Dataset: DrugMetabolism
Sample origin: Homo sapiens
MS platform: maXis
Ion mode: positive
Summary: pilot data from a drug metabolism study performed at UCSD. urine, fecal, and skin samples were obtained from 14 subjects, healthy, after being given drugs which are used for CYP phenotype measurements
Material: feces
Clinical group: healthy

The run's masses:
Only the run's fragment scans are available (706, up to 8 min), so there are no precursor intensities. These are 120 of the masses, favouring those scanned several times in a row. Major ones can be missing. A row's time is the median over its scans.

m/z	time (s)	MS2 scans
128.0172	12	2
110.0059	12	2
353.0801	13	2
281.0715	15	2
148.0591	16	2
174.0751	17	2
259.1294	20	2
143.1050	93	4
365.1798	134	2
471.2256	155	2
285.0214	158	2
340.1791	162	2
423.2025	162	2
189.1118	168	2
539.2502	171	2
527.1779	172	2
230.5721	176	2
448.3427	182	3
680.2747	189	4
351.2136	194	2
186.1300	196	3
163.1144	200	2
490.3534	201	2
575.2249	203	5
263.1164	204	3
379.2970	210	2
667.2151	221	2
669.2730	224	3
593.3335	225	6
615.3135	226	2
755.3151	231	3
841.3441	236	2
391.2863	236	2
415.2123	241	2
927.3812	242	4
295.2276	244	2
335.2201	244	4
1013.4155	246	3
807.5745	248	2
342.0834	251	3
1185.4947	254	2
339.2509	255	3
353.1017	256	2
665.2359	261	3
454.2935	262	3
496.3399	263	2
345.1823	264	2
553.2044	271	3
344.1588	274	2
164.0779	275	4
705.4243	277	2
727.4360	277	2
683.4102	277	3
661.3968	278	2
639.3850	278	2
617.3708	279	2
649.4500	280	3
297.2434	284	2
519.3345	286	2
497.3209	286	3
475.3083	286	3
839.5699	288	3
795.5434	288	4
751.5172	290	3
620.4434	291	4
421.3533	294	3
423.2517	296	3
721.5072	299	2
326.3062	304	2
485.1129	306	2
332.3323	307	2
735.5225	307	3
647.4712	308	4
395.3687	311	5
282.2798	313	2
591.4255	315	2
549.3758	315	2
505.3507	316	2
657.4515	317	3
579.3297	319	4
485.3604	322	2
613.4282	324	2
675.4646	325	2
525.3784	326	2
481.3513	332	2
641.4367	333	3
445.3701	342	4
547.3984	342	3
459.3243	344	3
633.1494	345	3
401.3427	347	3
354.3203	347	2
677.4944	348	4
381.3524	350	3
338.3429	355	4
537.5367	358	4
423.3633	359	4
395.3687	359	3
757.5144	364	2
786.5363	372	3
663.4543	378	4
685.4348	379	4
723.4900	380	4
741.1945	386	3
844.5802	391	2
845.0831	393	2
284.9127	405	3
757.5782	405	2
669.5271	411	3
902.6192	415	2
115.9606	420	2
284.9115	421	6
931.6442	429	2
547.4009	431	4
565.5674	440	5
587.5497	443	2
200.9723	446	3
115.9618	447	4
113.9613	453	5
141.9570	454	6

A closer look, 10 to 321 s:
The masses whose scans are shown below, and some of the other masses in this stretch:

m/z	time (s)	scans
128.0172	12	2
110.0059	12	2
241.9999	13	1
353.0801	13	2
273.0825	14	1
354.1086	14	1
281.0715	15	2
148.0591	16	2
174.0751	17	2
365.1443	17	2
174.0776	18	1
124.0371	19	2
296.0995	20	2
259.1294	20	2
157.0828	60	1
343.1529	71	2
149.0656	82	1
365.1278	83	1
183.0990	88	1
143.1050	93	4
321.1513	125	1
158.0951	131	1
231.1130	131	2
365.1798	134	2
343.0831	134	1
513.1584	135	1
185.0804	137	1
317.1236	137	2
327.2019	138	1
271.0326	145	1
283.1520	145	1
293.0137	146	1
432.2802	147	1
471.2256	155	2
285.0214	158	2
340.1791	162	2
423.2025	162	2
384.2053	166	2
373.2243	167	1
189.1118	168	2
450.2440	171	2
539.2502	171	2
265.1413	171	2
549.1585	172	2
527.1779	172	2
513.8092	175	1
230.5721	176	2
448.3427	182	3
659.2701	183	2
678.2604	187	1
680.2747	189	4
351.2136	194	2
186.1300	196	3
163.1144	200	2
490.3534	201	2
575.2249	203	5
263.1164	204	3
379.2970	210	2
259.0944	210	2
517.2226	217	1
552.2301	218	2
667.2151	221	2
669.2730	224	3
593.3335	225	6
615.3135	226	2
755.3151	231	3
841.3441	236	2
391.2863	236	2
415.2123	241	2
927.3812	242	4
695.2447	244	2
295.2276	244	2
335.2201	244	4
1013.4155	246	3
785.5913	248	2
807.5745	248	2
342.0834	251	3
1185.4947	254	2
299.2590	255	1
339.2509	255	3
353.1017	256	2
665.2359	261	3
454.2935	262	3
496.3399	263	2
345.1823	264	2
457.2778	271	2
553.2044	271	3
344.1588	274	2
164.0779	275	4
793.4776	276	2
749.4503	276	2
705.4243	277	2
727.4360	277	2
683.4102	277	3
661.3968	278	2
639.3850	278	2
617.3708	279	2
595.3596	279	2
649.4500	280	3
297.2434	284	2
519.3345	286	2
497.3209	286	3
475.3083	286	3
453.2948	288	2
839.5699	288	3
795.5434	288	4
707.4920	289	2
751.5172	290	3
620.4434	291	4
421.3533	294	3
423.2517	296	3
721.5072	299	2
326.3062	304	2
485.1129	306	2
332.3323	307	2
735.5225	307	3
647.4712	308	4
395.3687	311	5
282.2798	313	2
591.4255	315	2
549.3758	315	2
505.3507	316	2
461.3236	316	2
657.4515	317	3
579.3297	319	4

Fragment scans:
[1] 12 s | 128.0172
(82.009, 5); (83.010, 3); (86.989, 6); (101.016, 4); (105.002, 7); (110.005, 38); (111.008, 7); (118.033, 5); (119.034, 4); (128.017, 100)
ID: C5H6NOS+; most likely C5H5NOS as [M+H]+. No structure assigned. A better scan would help confirm this.
Chance of each structure for C5H5NOS [M+H]+: Pyrithione, On1ccccc1=S (0.29); 5-sulfanyl-1H-pyridin-2-one, O=c1ccc(S)c[nH]1 (0.05); none of these (0.66)
Assigned peaks: 128.017 = C5H6NOS+ (precursor); 110.005 = C5H4NS+ (H2O lost); 86.989 = C3H3OS+ (C2H3N lost)

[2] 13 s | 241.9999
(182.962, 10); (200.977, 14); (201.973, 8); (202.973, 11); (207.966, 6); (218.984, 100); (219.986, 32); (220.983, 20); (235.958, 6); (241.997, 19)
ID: Likely inorganic or metal-containing ion.

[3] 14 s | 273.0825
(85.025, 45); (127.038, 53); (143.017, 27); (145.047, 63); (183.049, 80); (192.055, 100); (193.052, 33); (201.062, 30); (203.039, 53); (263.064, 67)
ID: Formula: undetermined. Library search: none.

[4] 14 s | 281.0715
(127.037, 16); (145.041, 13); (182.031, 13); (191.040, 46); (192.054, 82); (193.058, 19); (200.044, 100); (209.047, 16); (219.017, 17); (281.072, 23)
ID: Reads as calcium adduct ion (CaC12H17O5+).

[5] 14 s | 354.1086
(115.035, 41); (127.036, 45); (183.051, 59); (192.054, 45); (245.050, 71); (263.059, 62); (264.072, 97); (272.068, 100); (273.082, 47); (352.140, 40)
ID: Ranked ion formulas (unconfirmed): C16H18F2N3O2S+, score 0.86. Top candidate: [M+H]+ of C16H17F2N3O2S. If C16H18F2N3O2S+: fragments: 245.050 C13H7F2N2O+, 127.036 C7H5F2+, 115.035 C6H5F2+. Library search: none.

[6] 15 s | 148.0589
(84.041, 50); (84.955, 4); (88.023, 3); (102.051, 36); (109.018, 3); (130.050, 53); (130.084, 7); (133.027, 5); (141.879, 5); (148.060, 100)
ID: Best ion formula, uncertain: C5H10NO4+. A better scan would help confirm this.

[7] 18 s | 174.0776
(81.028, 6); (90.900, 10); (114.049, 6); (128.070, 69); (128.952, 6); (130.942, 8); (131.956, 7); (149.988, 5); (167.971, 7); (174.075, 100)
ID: C7H12NO4+; most likely C7H11NO4 as [M+H]+. No structure assigned. A better scan would help confirm this.
Assigned peaks: 174.075 = C7H12NO4+ (precursor); 128.070 = C6H10NO2+ (CH2O2 lost)

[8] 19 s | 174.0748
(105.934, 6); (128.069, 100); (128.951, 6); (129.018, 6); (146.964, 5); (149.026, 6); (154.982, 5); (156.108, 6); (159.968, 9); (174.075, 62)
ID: C7H12NO4+; most likely C7H11NO4 as [M+H]+. No structure assigned. A better scan would help confirm this.
Chance of each structure for C7H11NO4 [M+H]+: ACPD, NC1(C(=O)O)CCC(C(=O)O)C1 (0.25); none of these (0.75)
Assigned peaks: 174.075 = C7H12NO4+ (precursor); 129.018 = C5H5O4+ (C2H7N lost); 128.069 = C6H10NO2+ (CH2O2 lost)

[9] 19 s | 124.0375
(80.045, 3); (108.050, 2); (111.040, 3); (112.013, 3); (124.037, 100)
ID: Best ion formula, uncertain: C4H7NNaO2+. A better scan would help confirm this.

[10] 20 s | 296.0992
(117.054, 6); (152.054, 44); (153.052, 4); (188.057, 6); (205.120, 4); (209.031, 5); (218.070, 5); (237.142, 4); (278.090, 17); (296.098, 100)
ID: Ranked ion formulas (unconfirmed): C9H19N3O6P+, score 0.12. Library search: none.

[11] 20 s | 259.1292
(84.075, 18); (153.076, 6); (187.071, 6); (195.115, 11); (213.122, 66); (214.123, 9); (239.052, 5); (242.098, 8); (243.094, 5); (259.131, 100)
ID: Best ion formula, uncertain: C11H19N2O5+.
Assigned peaks: 259.131 = C11H19N2O5+ (precursor); 243.094 = C10H15N2O5+ (CH4 lost); 213.122 = C10H17N2O3+ (CH2O2 lost); 187.071 = C7H11N2O4+ (C4H8O lost); 153.076 = C5H13O5+

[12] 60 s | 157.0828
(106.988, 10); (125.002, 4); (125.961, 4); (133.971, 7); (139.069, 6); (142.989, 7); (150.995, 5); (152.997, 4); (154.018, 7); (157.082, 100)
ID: Best ion formula, uncertain: C6H14NaO3+. This spectrum alone may not be enough to confirm it.

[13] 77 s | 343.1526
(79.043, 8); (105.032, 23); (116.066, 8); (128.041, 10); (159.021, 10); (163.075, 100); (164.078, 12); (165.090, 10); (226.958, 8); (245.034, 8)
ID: [M+H]+ of C20H22O5; best candidate, uncertain: Di(propylene glycol) dibenzoate, CC(COCC(C)OC(=O)c1ccccc1)OC(=O)c1ccccc1.
Chance of each structure for C20H22O5 [M+H]+: Di(propylene glycol) dibenzoate, CC(COCC(C)OC(=O)c1ccccc1)OC(=O)c1ccccc1 (0.68); 2-(2-benzoyloxypropoxy)propyl benzoate, CC(COC(=O)c1ccccc1)OCC(C)OC(=O)c1ccccc1 (0.08); 3-(3-benzoyloxypropoxy)propyl benzoate, O=C(OCCCOCCCOC(=O)c1ccccc1)c1ccccc1 (0.07); none of these (0.17)
Assigned peaks: 165.090 = C10H13O2+; 163.075 = C10H11O2+; 105.032 = C7H5O+

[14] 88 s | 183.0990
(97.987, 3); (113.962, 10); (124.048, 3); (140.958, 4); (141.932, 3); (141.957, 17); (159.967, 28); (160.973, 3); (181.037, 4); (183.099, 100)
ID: Likely inorganic or metal-containing ion.

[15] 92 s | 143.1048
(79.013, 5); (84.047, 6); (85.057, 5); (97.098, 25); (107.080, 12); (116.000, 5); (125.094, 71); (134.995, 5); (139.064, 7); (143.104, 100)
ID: Best ion formula, uncertain: C6H16NaO2+. This ion alone may not settle the call.
Assigned peaks: 143.104 = C6H16NaO2+ (precursor); 125.094 = C6H14NaO+ (H2O lost)

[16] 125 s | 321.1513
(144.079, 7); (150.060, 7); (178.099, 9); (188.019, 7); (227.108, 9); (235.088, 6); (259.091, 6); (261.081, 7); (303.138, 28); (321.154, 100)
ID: Precursor loses H2O to 303.138. Formula: undetermined. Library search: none.

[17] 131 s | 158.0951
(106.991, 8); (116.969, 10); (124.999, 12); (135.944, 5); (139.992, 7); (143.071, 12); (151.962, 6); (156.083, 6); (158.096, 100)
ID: Best ion formula, uncertain: C11H12N+. A better scan would help confirm this.

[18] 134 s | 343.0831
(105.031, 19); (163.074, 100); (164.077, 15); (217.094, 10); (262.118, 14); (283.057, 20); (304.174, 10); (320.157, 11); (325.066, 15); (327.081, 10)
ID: Best ion formula, uncertain: C18H15O7+. A better scan would help confirm this.
Assigned peaks: 325.066 = C18H13O6+ (H2O lost); 283.057 = C16H11O5+ (C2H4O2 lost); 163.074 = C10H11O2+; 105.031 = C7H5O+

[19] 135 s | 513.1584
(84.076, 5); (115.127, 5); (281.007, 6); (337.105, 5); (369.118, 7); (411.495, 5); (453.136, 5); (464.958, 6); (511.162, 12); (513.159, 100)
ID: Best ion formula, uncertain: C21H30NaO13+. A better scan would help confirm this.

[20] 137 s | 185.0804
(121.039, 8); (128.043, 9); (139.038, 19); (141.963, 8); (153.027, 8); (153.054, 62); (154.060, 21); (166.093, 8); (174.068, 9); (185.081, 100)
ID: Tentatively 3,4,5-Trimethoxyphenol, COc1cc(O)cc(OC)c1OC or a related isomer (C9H12O4, [M+H]+).
Chance of each structure for C9H12O4 [M+H]+: 3,4,5-Trimethoxyphenol, COc1cc(O)cc(OC)c1OC (0.33); 2,4,5-trimethoxyphenol, COc1cc(OC)c(OC)cc1O (0.12); 2,3,5-trimethoxyphenol, COc1cc(O)c(OC)c(OC)c1 (0.07); none of these (0.48)
Assigned peaks: 185.081 = C9H13O4+ (precursor); 153.054 = C8H9O3+ (CH4O lost); 139.038 = C7H7O3+ (C2H6O lost)

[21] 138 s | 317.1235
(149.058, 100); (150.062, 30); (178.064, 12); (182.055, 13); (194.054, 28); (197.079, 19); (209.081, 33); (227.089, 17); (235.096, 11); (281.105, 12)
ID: C14H21O8+; most likely C14H20O8 as [M+H]+. No structure assigned. A better scan would help confirm this.
Assigned peaks: 235.096 = C13H15O4+; 227.089 = C11H15O5+ (C3H6O3 lost); 209.081 = C11H13O4+; 197.079 = C10H13O4+; 149.058 = C9H9O2+

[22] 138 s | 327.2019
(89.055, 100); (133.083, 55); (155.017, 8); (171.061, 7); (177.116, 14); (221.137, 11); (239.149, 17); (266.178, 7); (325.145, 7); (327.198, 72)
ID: Best ion formula, uncertain: C14H31O8+. Some main peaks are unassigned, so the spectrum may be mixed.

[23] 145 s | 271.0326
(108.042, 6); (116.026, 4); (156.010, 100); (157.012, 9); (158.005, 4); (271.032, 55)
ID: [M+H]+ of sulfamethizole (C9H10N4O2S2); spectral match. Cc1nnc(NS(=O)(=O)c2ccc(N)cc2)s1 Regioisomers cannot be ruled out by MS2.
Assigned peaks: 271.032 = C9H11N4O2S2+ (precursor); 156.010 = C6H6NO2S+ (piece *S(=O)(=O)c1ccc(N)cc1); 116.026 = C3H6N3S+

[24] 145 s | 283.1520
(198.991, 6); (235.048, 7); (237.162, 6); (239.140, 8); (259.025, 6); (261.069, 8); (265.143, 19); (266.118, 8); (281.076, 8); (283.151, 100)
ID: Best ion formula, uncertain: C15H23O5+. A better scan would help confirm this.

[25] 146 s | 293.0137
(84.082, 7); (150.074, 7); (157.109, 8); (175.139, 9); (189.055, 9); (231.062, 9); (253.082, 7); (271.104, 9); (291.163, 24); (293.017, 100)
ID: Elutes with scan 23, and together they fit one molecule, C9H10N4O2S2, as [M+H]+ there and [M+Na]+ here. From this scan alone: Small ions: 84.082 C5H10N+. Formula: undetermined. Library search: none.

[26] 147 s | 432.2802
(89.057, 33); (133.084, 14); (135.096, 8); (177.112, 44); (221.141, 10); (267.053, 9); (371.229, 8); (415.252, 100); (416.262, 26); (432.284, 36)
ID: Best ion formula, uncertain: C18H42NO10+. This ion alone may not settle the call.
Assigned peaks: 415.252 = C18H39O10+ (NH3 lost); 371.229 = C16H35O9+ (C2H7NO lost); 177.112 = C8H17O4+; 133.084 = C6H13O3+

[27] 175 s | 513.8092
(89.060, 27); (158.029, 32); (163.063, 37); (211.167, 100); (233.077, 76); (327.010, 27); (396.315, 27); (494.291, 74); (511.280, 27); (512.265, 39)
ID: Small ions: 89.060 C4H9O2+. Formula: undetermined. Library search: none.

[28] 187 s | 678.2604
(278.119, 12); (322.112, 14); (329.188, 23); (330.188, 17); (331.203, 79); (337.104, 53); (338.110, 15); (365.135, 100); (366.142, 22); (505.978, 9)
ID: Ranked ion formulas (unconfirmed): C29H44NO17+, score 0.35. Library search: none.

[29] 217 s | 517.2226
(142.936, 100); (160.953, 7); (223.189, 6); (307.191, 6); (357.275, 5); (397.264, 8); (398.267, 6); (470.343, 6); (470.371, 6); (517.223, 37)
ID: Best ion formula, uncertain: C26H38NaO7S+. This ion alone may not settle the call. Some main peaks are unassigned, so the spectrum may be mixed.

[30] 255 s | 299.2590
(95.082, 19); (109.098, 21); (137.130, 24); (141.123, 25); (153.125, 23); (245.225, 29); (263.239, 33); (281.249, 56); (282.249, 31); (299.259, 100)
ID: Best ion formula, uncertain: C18H35O3+.

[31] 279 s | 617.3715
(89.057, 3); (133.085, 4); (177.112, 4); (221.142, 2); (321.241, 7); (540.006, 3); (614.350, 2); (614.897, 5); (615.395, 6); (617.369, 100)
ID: Best ion formula, uncertain: C28H57O14+. A better scan would help confirm this.

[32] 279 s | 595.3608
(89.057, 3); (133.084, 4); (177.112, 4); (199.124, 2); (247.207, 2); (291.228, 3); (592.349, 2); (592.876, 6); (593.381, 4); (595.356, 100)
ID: Formula: undetermined. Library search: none.

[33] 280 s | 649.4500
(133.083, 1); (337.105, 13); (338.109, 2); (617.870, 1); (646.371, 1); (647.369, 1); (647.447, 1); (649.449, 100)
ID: Best ion formula, uncertain: C32H66NaO11+. This ion alone may not settle the call.

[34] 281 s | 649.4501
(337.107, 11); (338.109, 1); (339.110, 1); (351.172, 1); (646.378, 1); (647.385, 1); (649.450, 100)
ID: Best ion formula, uncertain: C32H66NaO11+. This ion alone may not settle the call.

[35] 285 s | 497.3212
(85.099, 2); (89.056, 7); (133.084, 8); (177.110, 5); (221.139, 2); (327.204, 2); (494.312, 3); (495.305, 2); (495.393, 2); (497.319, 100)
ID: Small ions: 85.099 C6H13+. Formula: undetermined. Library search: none.

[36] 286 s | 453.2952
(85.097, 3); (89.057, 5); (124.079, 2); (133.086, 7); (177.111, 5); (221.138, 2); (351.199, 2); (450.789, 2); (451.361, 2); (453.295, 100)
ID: Formula: undetermined. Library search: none.

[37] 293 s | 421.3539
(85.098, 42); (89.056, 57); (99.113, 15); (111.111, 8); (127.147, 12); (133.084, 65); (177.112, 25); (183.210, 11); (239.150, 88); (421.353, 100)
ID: C23H49O6+; most likely C23H48O6 as [M+H]+. No structure assigned. A better scan would help confirm this.
Chance of each structure for C23H48O6 [M+H]+: 2-[2-[2-[2-(2-tridecoxyethoxy)ethoxy]ethoxy]ethoxy]ethanol, CCCCCCCCCCCCCOCCOCCOCCOCCOCCO (0.32); CCCCCCCC(CCCCC)OCCOCCOCCOCCOCCO (0.04); CCCCCCCCC(CCCC)OCCOCCOCCOCCOCCO (0.04); none of these (0.60)
Assigned peaks: 421.353 = C23H49O6+ (precursor); 239.150 = C10H23O6+; 183.210 = C13H27+; 127.147 = C9H19+

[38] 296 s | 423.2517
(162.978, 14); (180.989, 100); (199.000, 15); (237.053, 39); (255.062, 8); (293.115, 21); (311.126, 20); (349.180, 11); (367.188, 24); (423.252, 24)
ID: [M+H]+ of C20H39O7P, probably dibutyl 2-dibutoxyphosphorylbutanedioate, CCCCOC(=O)CC(C(=O)OCCCC)P(=O)(OCCCC)OCCCC.
Chance of each structure for C20H39O7P [M+H]+: dibutyl 2-dibutoxyphosphorylbutanedioate, CCCCOC(=O)CC(C(=O)OCCCC)P(=O)(OCCCC)OCCCC (0.76); none of these (0.24)
Assigned peaks: 423.252 = C20H40O7P+ (precursor); 367.188 = C16H32O7P+ (C4H8 lost); 311.126 = C12H24O7P+; 293.115 = C12H22O6P+; 255.062 = C8H16O7P+; 237.053 = C8H14O6P+; 180.989 = C4H6O6P+; 162.978 = C4H4O5P+

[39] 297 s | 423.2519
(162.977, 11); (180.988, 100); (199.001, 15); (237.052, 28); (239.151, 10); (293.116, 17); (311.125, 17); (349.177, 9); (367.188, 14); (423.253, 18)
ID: [M+H]+ of C20H39O7P, probably dibutyl 2-dibutoxyphosphorylbutanedioate, CCCCOC(=O)CC(C(=O)OCCCC)P(=O)(OCCCC)OCCCC.
Chance of each structure for C20H39O7P [M+H]+: dibutyl 2-dibutoxyphosphorylbutanedioate, CCCCOC(=O)CC(C(=O)OCCCC)P(=O)(OCCCC)OCCCC (0.76); none of these (0.24)
Assigned peaks: 423.253 = C20H40O7P+ (precursor); 367.188 = C16H32O7P+ (C4H8 lost); 349.177 = C16H30O6P+ (C4H10O lost); 311.125 = C12H24O7P+; 293.116 = C12H22O6P+; 237.052 = C8H14O6P+; 180.988 = C4H6O6P+; 162.977 = C4H4O5P+

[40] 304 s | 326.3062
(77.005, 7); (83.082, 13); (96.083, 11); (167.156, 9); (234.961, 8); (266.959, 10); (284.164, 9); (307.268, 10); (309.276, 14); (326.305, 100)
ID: Best ion formula, uncertain: C20H40NO2+.

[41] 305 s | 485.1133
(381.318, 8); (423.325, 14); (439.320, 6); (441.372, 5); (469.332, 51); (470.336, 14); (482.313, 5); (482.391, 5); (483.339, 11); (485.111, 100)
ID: Best ion formula, uncertain: C23H21F3N2NaO3S+. This ion alone may not settle the call.

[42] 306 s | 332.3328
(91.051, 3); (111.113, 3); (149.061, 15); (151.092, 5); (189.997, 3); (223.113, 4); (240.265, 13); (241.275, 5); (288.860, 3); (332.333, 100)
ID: Best ion formula, uncertain: C23H42N+.

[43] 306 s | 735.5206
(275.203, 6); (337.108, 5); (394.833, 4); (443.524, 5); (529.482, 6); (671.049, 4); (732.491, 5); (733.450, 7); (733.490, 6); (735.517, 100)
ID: Best ion formula, uncertain: C37H76NaO12+. This ion alone may not settle the call.

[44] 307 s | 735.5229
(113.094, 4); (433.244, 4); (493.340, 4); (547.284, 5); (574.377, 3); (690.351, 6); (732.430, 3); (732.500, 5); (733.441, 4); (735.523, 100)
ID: Best ion formula, uncertain: C37H76NaO12+. This ion alone may not settle the call.

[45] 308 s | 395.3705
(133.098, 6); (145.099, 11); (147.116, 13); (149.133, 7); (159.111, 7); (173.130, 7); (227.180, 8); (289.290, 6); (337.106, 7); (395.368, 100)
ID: Best ion formula, uncertain: C29H47+. A better scan would help confirm this.

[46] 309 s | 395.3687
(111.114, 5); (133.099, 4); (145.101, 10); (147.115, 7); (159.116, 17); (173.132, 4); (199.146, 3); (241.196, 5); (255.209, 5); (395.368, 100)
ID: Best ion formula, uncertain: C29H47+.
Assigned peaks: 395.368 = C29H47+ (precursor); 255.209 = C19H27+; 241.196 = C18H25+; 199.146 = C15H19+; 173.132 = C13H17+; 159.116 = C12H15+; 147.115 = C11H15+; 145.101 = C11H13+

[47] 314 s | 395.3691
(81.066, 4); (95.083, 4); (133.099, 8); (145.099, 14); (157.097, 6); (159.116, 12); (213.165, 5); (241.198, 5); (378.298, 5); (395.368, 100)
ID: Best ion formula, uncertain: C29H47+.

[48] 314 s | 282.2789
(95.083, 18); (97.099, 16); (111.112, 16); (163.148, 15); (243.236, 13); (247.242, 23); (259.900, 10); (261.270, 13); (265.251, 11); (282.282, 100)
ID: Precursor loses NH3 to 265.251, H2O + NH3 to 247.242. Formula: undetermined. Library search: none.

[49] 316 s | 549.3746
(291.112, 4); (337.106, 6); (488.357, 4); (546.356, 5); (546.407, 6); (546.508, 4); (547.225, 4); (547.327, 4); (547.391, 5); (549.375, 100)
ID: Best ion formula, uncertain: C32H53O7+. A better scan would help confirm this.

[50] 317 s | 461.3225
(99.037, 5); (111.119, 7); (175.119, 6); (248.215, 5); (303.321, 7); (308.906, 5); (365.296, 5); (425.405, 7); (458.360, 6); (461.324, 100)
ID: Best ion formula, uncertain: C28H45O5+. A better scan would help confirm this.

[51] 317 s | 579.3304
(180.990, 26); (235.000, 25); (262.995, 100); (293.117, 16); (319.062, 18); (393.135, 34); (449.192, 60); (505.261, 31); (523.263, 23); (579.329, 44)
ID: C28H52O10P+; most likely C28H51O10P as [M+H]+. No structure assigned. This ion alone may not settle the call.
Assigned peaks: 579.329 = C28H52O10P+ (precursor); 523.263 = C24H44O10P+ (C4H8 lost); 449.192 = C20H34O9P+; 293.117 = C19H17O3+; 180.990 = C4H6O6P+

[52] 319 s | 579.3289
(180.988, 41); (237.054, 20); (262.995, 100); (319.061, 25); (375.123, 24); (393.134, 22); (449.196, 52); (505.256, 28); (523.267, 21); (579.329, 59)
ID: Best ion formula, uncertain: C28H52O10P+.
Assigned peaks: 579.329 = C28H52O10P+ (precursor); 523.267 = C24H44O10P+ (C4H8 lost); 505.256 = C24H42O9P+ (C4H10O lost); 449.196 = C20H34O9P+; 237.054 = C15H9O3+; 180.988 = C4H6O6P+

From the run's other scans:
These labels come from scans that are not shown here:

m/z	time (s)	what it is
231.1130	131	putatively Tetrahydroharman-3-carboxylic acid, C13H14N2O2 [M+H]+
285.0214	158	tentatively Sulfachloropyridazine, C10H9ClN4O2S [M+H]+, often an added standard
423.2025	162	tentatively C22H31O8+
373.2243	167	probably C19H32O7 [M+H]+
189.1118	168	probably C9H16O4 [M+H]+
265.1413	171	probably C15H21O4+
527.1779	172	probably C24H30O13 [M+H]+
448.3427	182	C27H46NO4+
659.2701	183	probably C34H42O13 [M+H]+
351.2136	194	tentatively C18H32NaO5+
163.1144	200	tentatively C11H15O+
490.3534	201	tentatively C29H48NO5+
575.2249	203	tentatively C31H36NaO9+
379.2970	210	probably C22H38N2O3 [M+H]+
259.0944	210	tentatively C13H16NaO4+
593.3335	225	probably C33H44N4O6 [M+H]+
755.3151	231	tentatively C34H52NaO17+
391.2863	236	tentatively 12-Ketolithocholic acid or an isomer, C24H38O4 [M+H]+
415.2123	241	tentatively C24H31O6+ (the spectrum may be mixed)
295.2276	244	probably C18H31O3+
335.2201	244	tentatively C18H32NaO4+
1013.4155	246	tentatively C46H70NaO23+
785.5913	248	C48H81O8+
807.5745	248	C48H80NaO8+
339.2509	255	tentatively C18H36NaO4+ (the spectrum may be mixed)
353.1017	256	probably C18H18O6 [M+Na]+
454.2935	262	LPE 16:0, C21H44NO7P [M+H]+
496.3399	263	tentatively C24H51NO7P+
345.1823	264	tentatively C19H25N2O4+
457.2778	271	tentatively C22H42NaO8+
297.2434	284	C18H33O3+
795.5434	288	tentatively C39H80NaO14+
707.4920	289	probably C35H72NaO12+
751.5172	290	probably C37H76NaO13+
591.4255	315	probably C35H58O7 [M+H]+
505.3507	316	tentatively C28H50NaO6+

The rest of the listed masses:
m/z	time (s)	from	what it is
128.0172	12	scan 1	probably C5H5NOS [M+H]+
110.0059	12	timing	probably [M+H-H2O]+ of the molecule that gives 128.0172 (C5H5NOS)
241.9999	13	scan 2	probably an inorganic or metal-containing ion
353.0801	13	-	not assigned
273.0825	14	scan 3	not assigned
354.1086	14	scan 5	not assigned
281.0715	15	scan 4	probably a calcium adduct ion
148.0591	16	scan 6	tentatively C5H10NO4+
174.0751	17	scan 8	probably C7H11NO4 [M+H]+
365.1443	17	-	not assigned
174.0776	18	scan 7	probably C7H11NO4 [M+H]+
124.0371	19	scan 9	tentatively C4H7NNaO2+
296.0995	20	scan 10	not assigned
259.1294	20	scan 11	tentatively C11H19N2O5+
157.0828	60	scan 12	tentatively C6H14NaO3+
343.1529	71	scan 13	tentatively Di(propylene glycol) dibenzoate, C20H22O5 [M+H]+, usually a lab contaminant
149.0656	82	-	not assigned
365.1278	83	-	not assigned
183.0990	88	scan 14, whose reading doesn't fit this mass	not assigned
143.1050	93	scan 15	tentatively C6H16NaO2+
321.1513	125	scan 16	not assigned
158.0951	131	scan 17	tentatively C11H12N+
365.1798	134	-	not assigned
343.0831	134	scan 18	tentatively C18H15O7+
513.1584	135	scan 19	tentatively C21H30NaO13+
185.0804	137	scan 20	tentatively 3,4,5-Trimethoxyphenol or an isomer, C9H12O4 [M+H]+
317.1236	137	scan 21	probably C14H20O8 [M+H]+
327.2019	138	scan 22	tentatively C14H31O8+ (the spectrum may be mixed), in a PEG-type series, so probably a contaminant
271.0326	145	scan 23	putatively sulfamethizole, C9H10N4O2S2 [M+H]+, often an added standard
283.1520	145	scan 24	tentatively C15H23O5+
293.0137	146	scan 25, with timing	probably [M+Na]+ of the molecule that gives 271.0326 (putatively sulfamethizole), often an added standard
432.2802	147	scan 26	tentatively C18H42NO10+
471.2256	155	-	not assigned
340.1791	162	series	probably an ethoxylated polymer, one of a series with steps of C2H4O
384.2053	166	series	probably an ethoxylated polymer, one of a series with steps of C2H4O
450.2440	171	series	probably an ethoxylated polymer, one of a series with steps of C2H4O
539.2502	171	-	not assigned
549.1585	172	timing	probably [M+Na]+ of the molecule that gives 527.1779 (C24H30O13)
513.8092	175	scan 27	not assigned
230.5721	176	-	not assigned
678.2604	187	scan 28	not assigned
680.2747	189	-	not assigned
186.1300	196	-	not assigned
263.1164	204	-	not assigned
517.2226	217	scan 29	tentatively C26H38NaO7S+ (the spectrum may be mixed)
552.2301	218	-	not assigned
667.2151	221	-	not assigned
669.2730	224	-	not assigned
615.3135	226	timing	probably [M+Na]+ of the molecule that gives 593.3335 (C33H44N4O6)
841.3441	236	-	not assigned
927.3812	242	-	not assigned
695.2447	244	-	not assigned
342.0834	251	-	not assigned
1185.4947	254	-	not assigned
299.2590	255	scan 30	tentatively C18H35O3+
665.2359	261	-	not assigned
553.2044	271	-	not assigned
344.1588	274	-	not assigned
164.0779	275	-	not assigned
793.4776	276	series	probably an ethoxylated polymer, one of a series with steps of C2H4O
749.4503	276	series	probably an ethoxylated polymer, one of a series with steps of C2H4O
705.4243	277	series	probably an ethoxylated polymer, one of a series with steps of C2H4O
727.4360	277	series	probably an ethoxylated polymer, one of a series with steps of C2H4O
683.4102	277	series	probably an ethoxylated polymer, one of a series with steps of C2H4O
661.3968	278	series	probably an ethoxylated polymer, one of a series with steps of C2H4O
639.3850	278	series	probably an ethoxylated polymer, one of a series with steps of C2H4O
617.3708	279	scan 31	tentatively C28H57O14+, in a PEG-type series, so probably a contaminant
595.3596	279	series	probably an ethoxylated polymer, one of a series with steps of C2H4O
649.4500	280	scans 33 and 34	tentatively C32H66NaO11+
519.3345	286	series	probably an ethoxylated polymer, one of a series with steps of C2H4O
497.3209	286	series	probably an ethoxylated polymer, one of a series with steps of C2H4O
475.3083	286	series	probably an ethoxylated polymer, one of a series with steps of C2H4O
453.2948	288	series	probably an ethoxylated polymer, one of a series with steps of C2H4O
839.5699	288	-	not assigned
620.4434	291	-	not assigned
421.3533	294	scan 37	probably C23H48O6 [M+H]+
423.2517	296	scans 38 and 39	likely dibutyl 2-dibutoxyphosphorylbutanedioate, C20H39O7P [M+H]+, usually a lab contaminant
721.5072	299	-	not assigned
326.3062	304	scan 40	tentatively C20H40NO2+
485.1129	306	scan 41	tentatively C23H21F3N2NaO3S+
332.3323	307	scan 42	tentatively C23H42N+
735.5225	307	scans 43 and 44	tentatively C37H76NaO12+
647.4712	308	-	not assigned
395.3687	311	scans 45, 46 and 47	tentatively C29H47+
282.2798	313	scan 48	not assigned
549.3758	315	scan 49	tentatively C32H53O7+
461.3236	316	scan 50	tentatively C28H45O5+
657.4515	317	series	probably an ethoxylated polymer, one of a series with steps of C2H4O
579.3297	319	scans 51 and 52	probably C28H51O10P [M+H]+

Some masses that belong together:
- At 12 s, 2 masses probably come from one molecule, C5H5NOS: 128.0172 [M+H]+ and 110.0059 [M+H-H2O]+.
- At 145 s, 2 masses probably come from one molecule, putatively sulfamethizole (C9H10N4O2S2), often an added standard: 271.0326 [M+H]+ and 293.0137 [M+Na]+.
- At 172 s, 2 masses probably come from one molecule, C24H30O13: 527.1779 [M+H]+ and 549.1585 [M+Na]+.
- At 225 s, 2 masses probably come from one molecule, C33H44N4O6: 593.3335 [M+H]+ and 615.3135 [M+Na]+.